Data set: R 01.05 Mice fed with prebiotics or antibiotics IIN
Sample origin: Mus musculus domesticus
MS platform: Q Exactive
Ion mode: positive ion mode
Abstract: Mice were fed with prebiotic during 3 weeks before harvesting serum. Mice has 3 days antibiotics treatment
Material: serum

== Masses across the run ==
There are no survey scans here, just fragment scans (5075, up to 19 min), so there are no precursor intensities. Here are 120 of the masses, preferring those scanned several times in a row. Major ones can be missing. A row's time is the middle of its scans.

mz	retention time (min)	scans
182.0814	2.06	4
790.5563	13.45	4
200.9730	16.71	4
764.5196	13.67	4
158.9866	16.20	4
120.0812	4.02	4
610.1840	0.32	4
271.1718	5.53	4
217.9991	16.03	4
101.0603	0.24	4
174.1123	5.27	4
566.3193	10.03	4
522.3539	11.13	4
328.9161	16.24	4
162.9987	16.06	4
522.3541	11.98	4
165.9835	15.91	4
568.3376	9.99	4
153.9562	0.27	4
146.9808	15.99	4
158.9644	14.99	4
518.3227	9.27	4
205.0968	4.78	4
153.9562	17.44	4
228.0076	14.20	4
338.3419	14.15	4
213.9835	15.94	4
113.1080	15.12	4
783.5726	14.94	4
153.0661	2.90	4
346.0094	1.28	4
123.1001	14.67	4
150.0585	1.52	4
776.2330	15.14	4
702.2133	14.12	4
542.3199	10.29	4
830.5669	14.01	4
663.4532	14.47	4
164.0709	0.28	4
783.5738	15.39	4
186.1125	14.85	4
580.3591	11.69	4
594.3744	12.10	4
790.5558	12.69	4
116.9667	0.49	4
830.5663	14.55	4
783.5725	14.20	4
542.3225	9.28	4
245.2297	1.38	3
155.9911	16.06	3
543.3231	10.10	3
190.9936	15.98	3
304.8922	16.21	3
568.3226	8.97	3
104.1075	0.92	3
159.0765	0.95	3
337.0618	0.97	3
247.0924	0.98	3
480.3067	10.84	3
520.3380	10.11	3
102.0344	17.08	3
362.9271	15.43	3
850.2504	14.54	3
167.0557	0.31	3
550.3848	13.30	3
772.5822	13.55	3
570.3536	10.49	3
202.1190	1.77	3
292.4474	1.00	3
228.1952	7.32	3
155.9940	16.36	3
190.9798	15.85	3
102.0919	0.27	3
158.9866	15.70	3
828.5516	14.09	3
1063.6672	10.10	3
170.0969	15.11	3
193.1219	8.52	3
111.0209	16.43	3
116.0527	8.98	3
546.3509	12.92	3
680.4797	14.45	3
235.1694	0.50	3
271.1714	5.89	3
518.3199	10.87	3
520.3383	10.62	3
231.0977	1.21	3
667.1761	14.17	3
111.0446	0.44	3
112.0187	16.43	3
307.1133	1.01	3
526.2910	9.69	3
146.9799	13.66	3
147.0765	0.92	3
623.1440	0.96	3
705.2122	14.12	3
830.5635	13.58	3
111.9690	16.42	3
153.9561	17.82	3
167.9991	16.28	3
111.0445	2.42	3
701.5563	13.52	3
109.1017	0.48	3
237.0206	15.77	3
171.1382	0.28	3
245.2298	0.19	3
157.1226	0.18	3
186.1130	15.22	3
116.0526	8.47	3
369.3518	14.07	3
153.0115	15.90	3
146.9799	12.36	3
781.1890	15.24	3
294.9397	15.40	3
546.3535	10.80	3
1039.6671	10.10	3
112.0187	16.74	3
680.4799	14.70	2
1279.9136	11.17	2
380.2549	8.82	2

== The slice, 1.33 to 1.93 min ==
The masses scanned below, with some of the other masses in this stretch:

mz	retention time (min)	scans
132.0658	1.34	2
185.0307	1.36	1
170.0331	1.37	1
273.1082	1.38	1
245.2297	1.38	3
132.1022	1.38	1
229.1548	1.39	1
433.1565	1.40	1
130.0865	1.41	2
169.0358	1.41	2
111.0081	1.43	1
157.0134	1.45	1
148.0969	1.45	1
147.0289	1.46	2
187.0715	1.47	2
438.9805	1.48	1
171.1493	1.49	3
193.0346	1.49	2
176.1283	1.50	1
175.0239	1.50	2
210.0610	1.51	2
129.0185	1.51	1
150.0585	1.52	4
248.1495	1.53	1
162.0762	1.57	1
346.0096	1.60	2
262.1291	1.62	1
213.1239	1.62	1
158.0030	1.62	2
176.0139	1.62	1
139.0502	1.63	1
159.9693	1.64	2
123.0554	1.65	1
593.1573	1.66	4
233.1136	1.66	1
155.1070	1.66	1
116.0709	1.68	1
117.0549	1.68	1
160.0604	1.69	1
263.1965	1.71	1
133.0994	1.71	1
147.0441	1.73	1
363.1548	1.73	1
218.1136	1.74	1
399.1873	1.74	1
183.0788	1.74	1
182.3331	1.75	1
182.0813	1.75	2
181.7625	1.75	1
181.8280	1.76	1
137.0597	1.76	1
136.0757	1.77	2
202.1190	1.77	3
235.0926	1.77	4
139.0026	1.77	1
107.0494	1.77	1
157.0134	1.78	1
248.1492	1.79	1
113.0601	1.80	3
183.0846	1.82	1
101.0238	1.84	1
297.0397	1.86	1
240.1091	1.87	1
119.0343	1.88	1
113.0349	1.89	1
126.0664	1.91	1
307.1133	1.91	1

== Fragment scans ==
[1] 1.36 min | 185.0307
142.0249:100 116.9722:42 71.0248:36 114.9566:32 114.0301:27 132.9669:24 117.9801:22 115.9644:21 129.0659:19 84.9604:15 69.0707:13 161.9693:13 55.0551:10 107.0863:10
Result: Ion C5H5N4O4+, likely [M+H]+ of C5H4N4O4; structure open. Much of the strong signal is not assigned to this ion.

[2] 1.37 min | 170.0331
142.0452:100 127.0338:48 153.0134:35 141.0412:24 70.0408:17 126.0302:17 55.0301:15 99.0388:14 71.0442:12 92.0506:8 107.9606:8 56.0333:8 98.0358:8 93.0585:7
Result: Low-mass fragments fit 55.0301 C2H3N2+. No confident formula. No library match.

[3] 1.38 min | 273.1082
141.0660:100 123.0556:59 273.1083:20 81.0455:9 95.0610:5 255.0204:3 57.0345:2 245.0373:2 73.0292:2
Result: Ion C11H17N2O6+, likely [M+H]+ of C11H16N2O6; structure open. Estimated probability 0.99.
Chance of each structure for C11H16N2O6 [M+H]+:
  O=C(O)CCc1cn(C2OC(CO)C(O)C2O)cn1 (in silico), p=18%
  other, p=82%
Peak assignments:
  81.0455 C4H5N2+ (C7H12O6 lost)
  95.0610 C5H7N2+ (C6H10O6 lost)
  123.0556 C6H7N2O+ (C5H10O5 lost)
  141.0660 C6H9N2O2+ (C5H8O4 lost)
  273.1083 C11H17N2O6+ precursor

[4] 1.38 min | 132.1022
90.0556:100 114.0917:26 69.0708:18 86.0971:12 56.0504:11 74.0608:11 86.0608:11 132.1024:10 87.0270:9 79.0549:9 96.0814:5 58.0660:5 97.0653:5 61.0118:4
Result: Ion C6H14NO2+, likely [M+H]+ of C6H13NO2; structure open. Estimated probability 0.72.
Chance of each structure for C6H13NO2 [M+H]+:
  Aminocaproic acid, NCCCCCC(=O)O, p=10%
  4-amino-2-hydroxyhexan-3-one, CCC(N)C(=O)C(C)O, p=3%
  other, p=87%
Peak assignments:
  56.0504 C3H6N+ (C3H8O2 lost)
  58.0660 C3H8N+ (C3H6O2 lost)
  69.0708 C5H9+ (CH5NO2 lost)
  74.0608 C3H8NO+ (C3H6O lost)
  79.0549 C6H7+ (2 H2O + NH3 lost)
  86.0608 C4H8NO+ (C2H6O lost)
  86.0971 C5H12N+ (CH2O2 lost)
  90.0556 C3H8NO2+ (C3H6 lost)
  96.0814 C6H10N+ (2 H2O lost)
  97.0653 C6H9O+ (H2O + NH3 lost)
  114.0917 C6H12NO+ (H2O lost)
  132.1024 C6H14NO2+ precursor

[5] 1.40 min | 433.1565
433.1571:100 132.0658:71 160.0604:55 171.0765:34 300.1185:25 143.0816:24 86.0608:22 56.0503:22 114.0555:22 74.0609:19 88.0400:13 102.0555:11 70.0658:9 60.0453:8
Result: Best ion formula, uncertain: C16H25N4O10+. Estimated probability 0.57.
Peak assignments:
  56.0503 C3H6N+
  60.0453 C2H6NO+
  70.0658 C4H8N+
  74.0609 C3H8NO+
  86.0608 C4H8NO+
  88.0400 C3H6NO2+
  102.0555 C4H8NO2+
  114.0555 C5H8NO2+
  132.0658 C5H10NO3+
  143.0816 C6H11N2O2+
  160.0604 C6H10NO4+
  171.0765 C7H11N2O3+
  300.1185 C12H18N3O6+ (C4H7NO4 lost)
  433.1571 C16H25N4O10+ precursor

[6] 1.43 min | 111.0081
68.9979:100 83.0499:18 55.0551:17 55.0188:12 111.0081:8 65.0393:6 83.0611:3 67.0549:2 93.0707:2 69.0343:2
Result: The ion is C5H3O3+. Possibly formed in the source. Estimated probability 0.95.
Peak assignments:
  55.0188 C3H3O+ (C2O2 lost)
  68.9979 C3HO2+ (C2H2O lost)
  111.0081 C5H3O3+ precursor

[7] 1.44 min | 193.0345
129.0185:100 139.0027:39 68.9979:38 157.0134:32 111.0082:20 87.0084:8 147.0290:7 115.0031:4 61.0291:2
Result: Putatively Citric acid (C6H8O7, [M+H]+): O=C(O)CC(O)(CC(=O)O)C(=O)O. Class: Carboxylic acids and derivatives.
Peak assignments:
  68.9979 C3HO2+ (C3H8O5 lost)
  87.0084 C3H3O3+ (C3H6O4 lost)
  111.0082 C5H3O3+
  115.0031 C4H3O4+ (C2H6O3 lost)
  129.0185 C5H5O4+ (CH2O2 + H2O lost)
  147.0290 C5H7O5+ (CH2O2 lost)
  157.0134 C6H5O5+ (2 H2O lost)

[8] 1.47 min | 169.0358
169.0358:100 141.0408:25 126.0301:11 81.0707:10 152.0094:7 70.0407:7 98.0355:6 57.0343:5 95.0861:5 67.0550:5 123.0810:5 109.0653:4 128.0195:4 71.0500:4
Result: Likely Uric acid, O=c1[nH]c(=O)c2[nH]c(O)nc2[nH]1 (C5H4N4O3, [M+H]+). Estimated probability 0.83.
Chance of each structure for C5H4N4O3 [M+H]+:
  Uric acid, O=c1[nH]c(=O)c2[nH]c(O)nc2[nH]1, p=83%
  2,4-dihydro-1H-pyrazolo[4,3-d]pyrimidine-3,5,7-trione, O=c1[nH]c(=O)c2[nH][nH]c(=O)c2[nH]1, p=4%
  3-hydroxy-7,9-dihydropurine-2,8-dione, O=c1[nH]c2cnc(=O)n(O)c2[nH]1, p=4%
  other, p=9%
Peak assignments:
  57.0343 C3H5O+ (C2N4O2 lost)
  98.0355 C3H4N3O+ (C2HNO2 lost)
  126.0301 C4H4N3O2+ (HNCO lost)
  141.0408 C4H5N4O2+ (CO lost)
  169.0358 C5H5N4O3+ precursor

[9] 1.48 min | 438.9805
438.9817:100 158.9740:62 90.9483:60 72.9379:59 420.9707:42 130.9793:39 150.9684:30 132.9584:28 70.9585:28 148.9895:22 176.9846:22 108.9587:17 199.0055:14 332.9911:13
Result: Reads as inorganic or metal-containing ion. Estimated probability 0.80.

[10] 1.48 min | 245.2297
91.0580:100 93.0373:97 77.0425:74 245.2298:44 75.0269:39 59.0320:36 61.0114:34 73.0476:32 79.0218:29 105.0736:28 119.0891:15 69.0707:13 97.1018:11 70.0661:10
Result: No confident formula. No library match.

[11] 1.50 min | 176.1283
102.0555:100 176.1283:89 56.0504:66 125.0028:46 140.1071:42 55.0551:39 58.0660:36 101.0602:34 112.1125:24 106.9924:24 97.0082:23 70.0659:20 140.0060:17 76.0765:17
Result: Ion C8H18NO3+, likely [M+H]+ of C8H17NO3; structure open. Estimated probability 0.95.
Peak assignments:
  55.0551 C4H7+ (C4H11NO3 lost)
  56.0504 C3H6N+ (C5H12O3 lost)
  58.0660 C3H8N+ (C5H10O3 lost)
  70.0659 C4H8N+ (C4H10O3 lost)
  76.0765 C3H10NO+ (C5H8O2 lost)
  101.0602 C5H9O2+ (C3H9NO lost)
  102.0555 C4H8NO2+ (C4H10O lost)
  112.1125 C7H14N+ (CH2O2 + H2O lost)
  140.1071 C8H14NO+ (2 H2O lost)
  176.1283 C8H18NO3+ precursor

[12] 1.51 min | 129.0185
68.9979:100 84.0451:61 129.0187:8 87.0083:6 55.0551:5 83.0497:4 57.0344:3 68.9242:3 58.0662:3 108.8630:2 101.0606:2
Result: Best ion formula, uncertain: C5H5O4+. Possibly formed in the source. Estimated probability 0.67.
Peak assignments:
  68.9979 C3HO2+ (C2H4O2 lost)
  87.0083 C3H3O3+ (C2H2O lost)
  129.0187 C5H5O4+ precursor

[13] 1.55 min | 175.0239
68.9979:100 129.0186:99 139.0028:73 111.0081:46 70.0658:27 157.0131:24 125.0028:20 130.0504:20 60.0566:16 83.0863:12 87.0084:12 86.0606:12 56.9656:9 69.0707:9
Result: Comes out with scan 7, and the two masses fit one molecule, C6H8O7, as [M+H]+ there and [M+H-H2O]+ here. Without that clue: Mass differences fit H2O to 157.0131, 2 H2O to 139.0028, CH2O2 to 129.0186, CH2O2 + H2O to 111.0081. Low-mass fragments fit 111.0081 C5H3O3+, 87.0084 C3H3O3+. No confident formula. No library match.

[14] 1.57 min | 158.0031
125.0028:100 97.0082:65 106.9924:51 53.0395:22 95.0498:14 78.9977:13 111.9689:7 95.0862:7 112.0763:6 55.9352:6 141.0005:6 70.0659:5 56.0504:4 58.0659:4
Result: Best ion formula, uncertain: C7H5NNaS+. Another ion of the same compound would help confirm this.

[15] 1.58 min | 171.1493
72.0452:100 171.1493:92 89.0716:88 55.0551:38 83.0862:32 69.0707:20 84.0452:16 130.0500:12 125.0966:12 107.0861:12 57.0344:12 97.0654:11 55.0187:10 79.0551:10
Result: Likely 3-Cyclohexyl-1,1-dimethylurea, CN(C)C(=O)NC1CCCCC1 (C9H18N2O, [M+H]+). Estimated probability 0.75.
Chance of each structure for C9H18N2O [M+H]+:
  3-Cyclohexyl-1,1-dimethylurea, CN(C)C(=O)NC1CCCCC1, p=75%
  N,N,4,4,6-pentamethyl-5,6-dihydro-1,3-oxazin-2-amine, CC1CC(C)(C)N=C(N(C)C)O1, p=4%
  other, p=21%
Peak assignments:
  55.0187 C3H3O+ (C6H16N2 lost)
  55.0551 C4H7+ (C5H12N2O lost)
  57.0344 C3H5O+ (C6H14N2 lost)
  69.0707 C5H9+ (C4H10N2O lost)
  72.0452 C3H6NO+ (C6H13N lost)
  79.0551 C6H7+
  83.0862 C6H11+ from *C1CCCCC1
  84.0452 C4H6NO+ (C5H13N lost)
  89.0716 C3H9N2O+ (C6H10 lost)
  97.0654 C6H9O+ (C3H10N2 lost)
  107.0861 C8H11+
  125.0966 C8H13O+ (CH6N2 lost)
  171.1493 C9H19N2O+ precursor

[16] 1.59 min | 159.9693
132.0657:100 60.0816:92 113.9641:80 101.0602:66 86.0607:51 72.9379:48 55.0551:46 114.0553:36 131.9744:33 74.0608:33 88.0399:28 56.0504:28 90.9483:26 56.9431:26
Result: Reads as inorganic or metal-containing ion. This scan alone may not settle the call. Estimated probability 0.78.

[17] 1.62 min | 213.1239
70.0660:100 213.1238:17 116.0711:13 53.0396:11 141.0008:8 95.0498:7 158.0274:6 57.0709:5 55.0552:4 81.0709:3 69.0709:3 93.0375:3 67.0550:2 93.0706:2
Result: [M+H]+ of C10H16N2O3; a weak lead is Pro-Pro, O=C(O)C1CCCN1C(=O)C1CCCN1 or something close to it. Estimated probability 0.57. Class: Carboxylic acids and derivatives.
Peak assignments:
  53.0396 C4H5+ (C6H12N2O3 lost)
  57.0709 C4H9+ (C6H8N2O3 lost)
  70.0660 C4H8N+ (C6H9NO3 lost)
  95.0498 C6H7O+ (C4H10N2O2 lost)
  116.0711 C5H10NO2+ (C5H7NO lost)
  213.1238 C10H17N2O3+ precursor

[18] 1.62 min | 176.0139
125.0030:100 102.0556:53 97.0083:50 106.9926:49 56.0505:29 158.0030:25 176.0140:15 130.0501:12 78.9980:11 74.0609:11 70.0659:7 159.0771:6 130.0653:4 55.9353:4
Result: Mass differences fit H2O to 158.0030. Low-mass fragments fit 56.0505 C3H6N+. No confident formula. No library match.

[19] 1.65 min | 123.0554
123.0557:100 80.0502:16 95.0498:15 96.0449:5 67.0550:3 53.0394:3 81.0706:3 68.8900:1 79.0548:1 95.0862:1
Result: Likely Nicotinamide, NC(=O)c1cccnc1 (C6H6N2O, [M+H]+). Estimated probability 0.82.
Chance of each structure for C6H6N2O [M+H]+:
  Nicotinamide, NC(=O)c1cccnc1, p=82%
  other, p=18%
Peak assignments:
  53.0394 C4H5+ (C2H2N2O lost)
  67.0550 C5H7+ (CN2O lost)
  80.0502 C5H6N+ (HNCO lost)
  96.0449 C5H6NO+ (HCN lost)
  123.0557 C6H7N2O+ precursor

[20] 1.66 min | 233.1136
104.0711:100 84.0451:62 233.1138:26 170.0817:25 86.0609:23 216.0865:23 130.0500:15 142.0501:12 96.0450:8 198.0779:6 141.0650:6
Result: [M+H]+ of C9H16N2O5; best candidate, uncertain: CC(CNC(=O)CCC(N)C(=O)O)C(=O)O. Estimated probability 0.55.
Chance of each structure for C9H16N2O5 [M+H]+:
  CC(CNC(=O)CCC(N)C(=O)O)C(=O)O, p=55%
  gamma-Glutamyl-GABA, NC(CCC(=O)NCCCC(=O)O)C(=O)O, p=14%
  other, p=31%
Peak assignments:
  84.0451 C4H6NO+ (C5H11NO4 lost)
  86.0609 C4H8NO+ (C5H9NO4 lost)
  96.0450 C5H6NO+ (C4H11NO4 lost)
  104.0711 C4H10NO2+ (C5H7NO3 lost)
  130.0500 C5H8NO3+ (C4H9NO2 lost)
  141.0650 C6H9N2O2+ (C3H8O3 lost)
  142.0501 C6H8NO3+ (C3H9NO2 lost)
  170.0817 C8H12NO3+ (CH5NO2 lost)
  216.0865 C9H14NO5+ (NH3 lost)
  233.1138 C9H17N2O5+ precursor

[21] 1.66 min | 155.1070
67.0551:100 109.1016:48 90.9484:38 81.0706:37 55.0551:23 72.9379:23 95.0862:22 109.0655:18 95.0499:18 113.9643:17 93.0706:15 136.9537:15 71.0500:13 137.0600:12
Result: Ion C9H15O2+, likely [M+H]+ of C9H14O2; structure open. Estimated probability 0.82.
Peak assignments:
  55.0551 C4H7+ (C5H8O2 lost)
  67.0551 C5H7+ (C4H8O2 lost)
  71.0500 C4H7O+ (C5H8O lost)
  81.0706 C6H9+ (C3H6O2 lost)
  93.0706 C7H9+ (C2H6O2 lost)
  95.0499 C6H7O+ (C3H8O lost)
  95.0862 C7H11+ (C2H4O2 lost)
  109.0655 C7H9O+ (C2H6O lost)
  109.1016 C8H13+ (CH2O2 lost)

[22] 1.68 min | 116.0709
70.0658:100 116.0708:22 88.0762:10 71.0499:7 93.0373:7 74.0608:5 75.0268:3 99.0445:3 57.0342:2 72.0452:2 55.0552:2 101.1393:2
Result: [M+H]+ of C5H9NO2; probably Proline, O=C(O)C1CCCN1 or a near isomer. Estimated probability 0.71.
Chance of each structure for C5H9NO2 [M+H]+:
  Proline, O=C(O)C1CCCN1, p=35%
  other, p=65%
Peak assignments:
  70.0658 C4H8N+ (CH2O2 lost)
  71.0499 C4H7O+ (CH3NO lost)
  74.0608 C3H8NO+ (C2H2O lost)
  88.0762 C4H10NO+ (CO lost)
  116.0708 C5H10NO2+ precursor

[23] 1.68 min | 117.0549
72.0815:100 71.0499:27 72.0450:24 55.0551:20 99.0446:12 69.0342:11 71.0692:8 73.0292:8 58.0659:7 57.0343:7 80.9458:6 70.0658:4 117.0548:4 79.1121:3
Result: Ion C5H9O3+, likely [M+H]+ of C5H8O3; structure open. Much of the strong signal is not assigned to this ion.

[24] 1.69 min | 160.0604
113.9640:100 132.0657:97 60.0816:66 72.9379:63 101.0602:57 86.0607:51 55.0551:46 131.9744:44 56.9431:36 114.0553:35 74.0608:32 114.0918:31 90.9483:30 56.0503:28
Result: The ion is C6H10NO4+. Estimated probability 0.99. Class: Carboxylic acids and derivatives. Possibly formed in the source.
Peak assignments:
  55.0551 C4H7+ (C2H3NO4 lost)
  56.0503 C3H6N+ (C3H4O4 lost)
  60.0816 C3H10N+ (C3O4 lost)
  74.0608 C3H8NO+ (C3H2O3 lost)
  86.0607 C4H8NO+ (C2H2O3 lost)
  101.0602 C5H9O2+ (CHNO2 lost)
  114.0553 C5H8NO2+ (CH2O2 lost)
  132.0657 C5H10NO3+ (CO lost)

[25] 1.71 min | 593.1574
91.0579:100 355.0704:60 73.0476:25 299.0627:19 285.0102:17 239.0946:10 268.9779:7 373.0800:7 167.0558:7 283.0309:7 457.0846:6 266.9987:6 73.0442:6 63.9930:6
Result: Reads as siloxane background ion. Estimated probability 0.95.

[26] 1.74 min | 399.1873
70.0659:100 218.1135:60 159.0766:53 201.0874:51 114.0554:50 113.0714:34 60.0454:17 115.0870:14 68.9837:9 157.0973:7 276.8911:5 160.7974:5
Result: Low-mass fragments fit 159.0766 C6H11N2O3+, 115.0870 C5H11N2O+, 114.0554 C5H8NO2+, 113.0714 C5H9N2O+, 70.0659 C4H8N+, 60.0454 C2H6NO+. Possible markers: 70.0659 (proline immonium). No confident formula. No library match.

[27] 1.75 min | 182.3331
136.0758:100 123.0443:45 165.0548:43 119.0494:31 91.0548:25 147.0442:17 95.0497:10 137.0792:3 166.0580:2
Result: No confident formula. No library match.

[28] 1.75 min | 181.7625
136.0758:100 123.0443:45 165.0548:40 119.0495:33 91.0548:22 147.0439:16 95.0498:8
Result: No confident formula. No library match.

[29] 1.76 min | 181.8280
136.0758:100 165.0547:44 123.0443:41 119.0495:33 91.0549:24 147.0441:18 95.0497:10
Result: No confident formula. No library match.

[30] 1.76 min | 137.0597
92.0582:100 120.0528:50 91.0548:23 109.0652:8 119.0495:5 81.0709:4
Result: Ion C8H9O2+, likely [M+H]+ of C8H8O2; structure open. Much of the strong signal is not assigned to this ion.

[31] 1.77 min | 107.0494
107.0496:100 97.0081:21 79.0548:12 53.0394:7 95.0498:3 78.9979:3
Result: The ion is C7H7O+.

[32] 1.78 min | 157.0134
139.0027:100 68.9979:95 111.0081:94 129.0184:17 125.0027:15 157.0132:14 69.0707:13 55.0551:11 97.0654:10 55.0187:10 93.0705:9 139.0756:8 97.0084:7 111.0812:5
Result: Ion C6H5O5+, likely [M+H]+ of C6H4O5; structure open. Estimated probability 0.84.
Chance of each structure for C6H4O5 [M+H]+:
  2-hydroxy-6-oxopyran-4-carboxylic acid, O=C(O)c1cc(O)oc(=O)c1, p=11%
  2,5-Furandicarboxylic acid, O=C(O)c1ccc(C(=O)O)o1, p=8%
  4-hydroxy-6-oxopyran-3-carboxylic acid, O=C(O)c1coc(=O)cc1O, p=6%
  4-hydroxy-6-oxopyran-2-carboxylic acid, O=C(O)c1cc(O)cc(=O)o1, p=5%
  other, p=70%
Peak assignments:
  55.0187 C3H3O+ (C3H2O4 lost)
  68.9979 C3HO2+ (C3H4O3 lost)
  111.0081 C5H3O3+ (CH2O2 lost)
  129.0184 C5H5O4+ (CO lost)
  157.0132 C6H5O5+ precursor

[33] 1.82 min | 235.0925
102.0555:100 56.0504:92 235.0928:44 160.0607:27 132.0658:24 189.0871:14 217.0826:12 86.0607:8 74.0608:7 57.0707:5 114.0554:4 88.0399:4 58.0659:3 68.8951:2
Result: Likely Ethylenediaminetriacetic acid, O=C(O)CNCCN(CC(=O)O)CC(=O)O (C8H14N2O6, [M+H]+). Estimated probability 0.70. Class: Carboxylic acids and derivatives.
Chance of each structure for C8H14N2O6 [M+H]+:
  Ethylenediaminetriacetic acid, O=C(O)CNCCN(CC(=O)O)CC(=O)O, p=70%
  other, p=30%
Peak assignments:
  56.0504 C3H6N+ (C5H9NO6 lost)
  57.0707 C4H9+ (C4H6N2O6 lost)
  74.0608 C3H8NO+ (C5H7NO5 lost)
  86.0607 C4H8NO+ (C4H7NO5 lost)
  102.0555 C4H8NO2+ from *CCNCC(=O)O
  114.0554 C5H8NO2+ (C3H7NO4 lost)
  132.0658 C5H10NO3+ (C3H5NO3 lost)
  160.0607 C6H10NO4+ from *CCN(CC(=O)O)CC(=O)O
  189.0871 C7H13N2O4+ (CH2O2 lost)
  217.0826 C8H13N2O5+ (H2O lost)
  235.0928 C8H15N2O6+ precursor

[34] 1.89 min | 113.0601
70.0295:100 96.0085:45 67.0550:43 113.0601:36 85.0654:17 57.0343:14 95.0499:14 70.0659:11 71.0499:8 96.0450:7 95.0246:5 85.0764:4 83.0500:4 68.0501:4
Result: Mass differences fit H2O to 95.0499, CO to 85.0654, CH2O2 to 67.0550. Low-mass fragments fit 95.0499 C6H7O+, 85.0654 C5H9O+, 71.0499 C4H7O+, 70.0295 C3H4NO+, 67.0550 C5H7+, 57.0343 C3H5O+. No confident formula. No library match.

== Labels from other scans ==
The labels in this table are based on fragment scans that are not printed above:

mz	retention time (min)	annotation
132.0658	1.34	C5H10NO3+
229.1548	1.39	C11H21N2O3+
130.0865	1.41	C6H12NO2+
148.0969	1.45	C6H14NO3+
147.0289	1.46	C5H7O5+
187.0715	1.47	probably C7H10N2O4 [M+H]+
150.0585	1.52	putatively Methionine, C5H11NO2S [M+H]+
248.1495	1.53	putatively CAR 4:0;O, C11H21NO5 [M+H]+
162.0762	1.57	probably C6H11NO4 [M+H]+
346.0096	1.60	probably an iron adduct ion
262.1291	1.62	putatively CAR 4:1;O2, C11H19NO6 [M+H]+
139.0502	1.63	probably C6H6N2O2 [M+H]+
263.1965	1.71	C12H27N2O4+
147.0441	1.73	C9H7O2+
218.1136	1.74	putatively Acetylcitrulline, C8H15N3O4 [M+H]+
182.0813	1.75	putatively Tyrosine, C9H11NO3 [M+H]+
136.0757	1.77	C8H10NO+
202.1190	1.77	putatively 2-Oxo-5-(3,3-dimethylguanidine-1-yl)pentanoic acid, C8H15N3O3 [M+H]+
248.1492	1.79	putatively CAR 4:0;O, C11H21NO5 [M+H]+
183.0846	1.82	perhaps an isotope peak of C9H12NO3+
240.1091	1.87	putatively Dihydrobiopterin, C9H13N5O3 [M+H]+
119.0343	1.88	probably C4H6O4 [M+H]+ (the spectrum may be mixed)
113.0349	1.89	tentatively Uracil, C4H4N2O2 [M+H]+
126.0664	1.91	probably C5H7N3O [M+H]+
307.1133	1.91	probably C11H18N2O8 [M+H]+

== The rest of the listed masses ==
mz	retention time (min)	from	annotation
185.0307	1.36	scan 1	probably C5H4N4O4 [M+H]+ (the spectrum may be mixed)
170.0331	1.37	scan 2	not assigned
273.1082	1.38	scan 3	probably C11H16N2O6 [M+H]+
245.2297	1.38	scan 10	not assigned
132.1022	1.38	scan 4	probably C6H13NO2 [M+H]+
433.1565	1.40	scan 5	tentatively C16H25N4O10+
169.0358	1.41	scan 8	likely Uric acid, C5H4N4O3 [M+H]+
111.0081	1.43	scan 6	probably C5H3O3+
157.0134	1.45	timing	probably [M+H-2H2O]+ of the molecule that gives 193.0346 (putatively Citric acid)
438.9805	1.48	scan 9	probably an inorganic or metal-containing ion
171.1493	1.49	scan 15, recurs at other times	likely 3-Cyclohexyl-1,1-dimethylurea, C9H18N2O [M+H]+ (perhaps background, or a peak's tail)
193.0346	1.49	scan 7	putatively Citric acid, C6H8O7 [M+H]+
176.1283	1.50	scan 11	probably C8H17NO3 [M+H]+
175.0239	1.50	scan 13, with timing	probably [M+H-H2O]+ of the molecule that gives 193.0346 (putatively Citric acid)
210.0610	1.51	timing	probably [M+NH4]+ of the molecule that gives 193.0346 (putatively Citric acid)
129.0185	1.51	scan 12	tentatively C5H5O4+
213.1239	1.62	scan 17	tentatively Pro-Pro or an isomer, C10H16N2O3 [M+H]+
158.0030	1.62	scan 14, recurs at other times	tentatively C7H5NNaS+ (perhaps background, or a peak's tail)
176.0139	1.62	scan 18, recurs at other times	not assigned (perhaps background, or a peak's tail)
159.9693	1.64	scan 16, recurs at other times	probably an inorganic or metal-containing ion (perhaps background, or a peak's tail)
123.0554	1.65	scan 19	likely Nicotinamide, C6H6N2O [M+H]+
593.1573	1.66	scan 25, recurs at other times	probably a siloxane background ion (perhaps background, or a peak's tail)
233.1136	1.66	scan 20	tentatively CC(CNC(=O)CCC(N)C(=O)O)C(=O)O, C9H16N2O5 [M+H]+
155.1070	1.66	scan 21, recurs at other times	probably C9H14O2 [M+H]+ (perhaps background, or a peak's tail)
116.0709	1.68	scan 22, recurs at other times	likely Proline or an isomer, C5H9NO2 [M+H]+ (perhaps background, or a peak's tail)
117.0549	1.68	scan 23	probably C5H8O3 [M+H]+ (the spectrum may be mixed)
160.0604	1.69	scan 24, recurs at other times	C6H10NO4+ (perhaps background, or a peak's tail)
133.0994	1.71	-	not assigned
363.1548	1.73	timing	probably [2M+H]+ of the molecule that gives 182.0813 (putatively Tyrosine)
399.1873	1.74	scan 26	not assigned
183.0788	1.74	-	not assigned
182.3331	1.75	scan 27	not assigned
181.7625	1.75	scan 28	not assigned
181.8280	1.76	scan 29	not assigned
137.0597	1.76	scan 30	probably C8H8O2 [M+H]+ (the spectrum may be mixed)
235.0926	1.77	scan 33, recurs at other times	likely Ethylenediaminetriacetic acid, C8H14N2O6 [M+H]+ (perhaps background, or a peak's tail)
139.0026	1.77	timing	probably [M+H-H2O]+ of the molecule that gives 157.0134 (C6H4O5)
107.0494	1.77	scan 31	probably C7H7O+
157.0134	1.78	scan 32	probably C6H4O5 [M+H]+
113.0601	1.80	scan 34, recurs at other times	not assigned (perhaps background, or a peak's tail)
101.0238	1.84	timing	probably [M+H-H2O]+ of the molecule that gives 119.0343 (C4H6O4)
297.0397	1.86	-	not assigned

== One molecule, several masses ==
- At 1.49 min, 4 masses probably come from one molecule, putatively Citric acid (C6H8O7): 193.0346 [M+H]+, 210.0610 [M+NH4]+, 175.0239 [M+H-H2O]+ and 157.0134 [M+H-2H2O]+.
- At 1.75 min, 2 masses probably come from one molecule, putatively Tyrosine (C9H11NO3): 182.0813 [M+H]+ and 363.1548 [2M+H]+.
- At 1.78 min, 2 masses probably come from one molecule, C6H4O5: 157.0134 [M+H]+ and 139.0026 [M+H-H2O]+.
- At 1.88 min, 2 masses probably come from one molecule, C4H6O4: 119.0343 [M+H]+ and 101.0238 [M+H-H2O]+.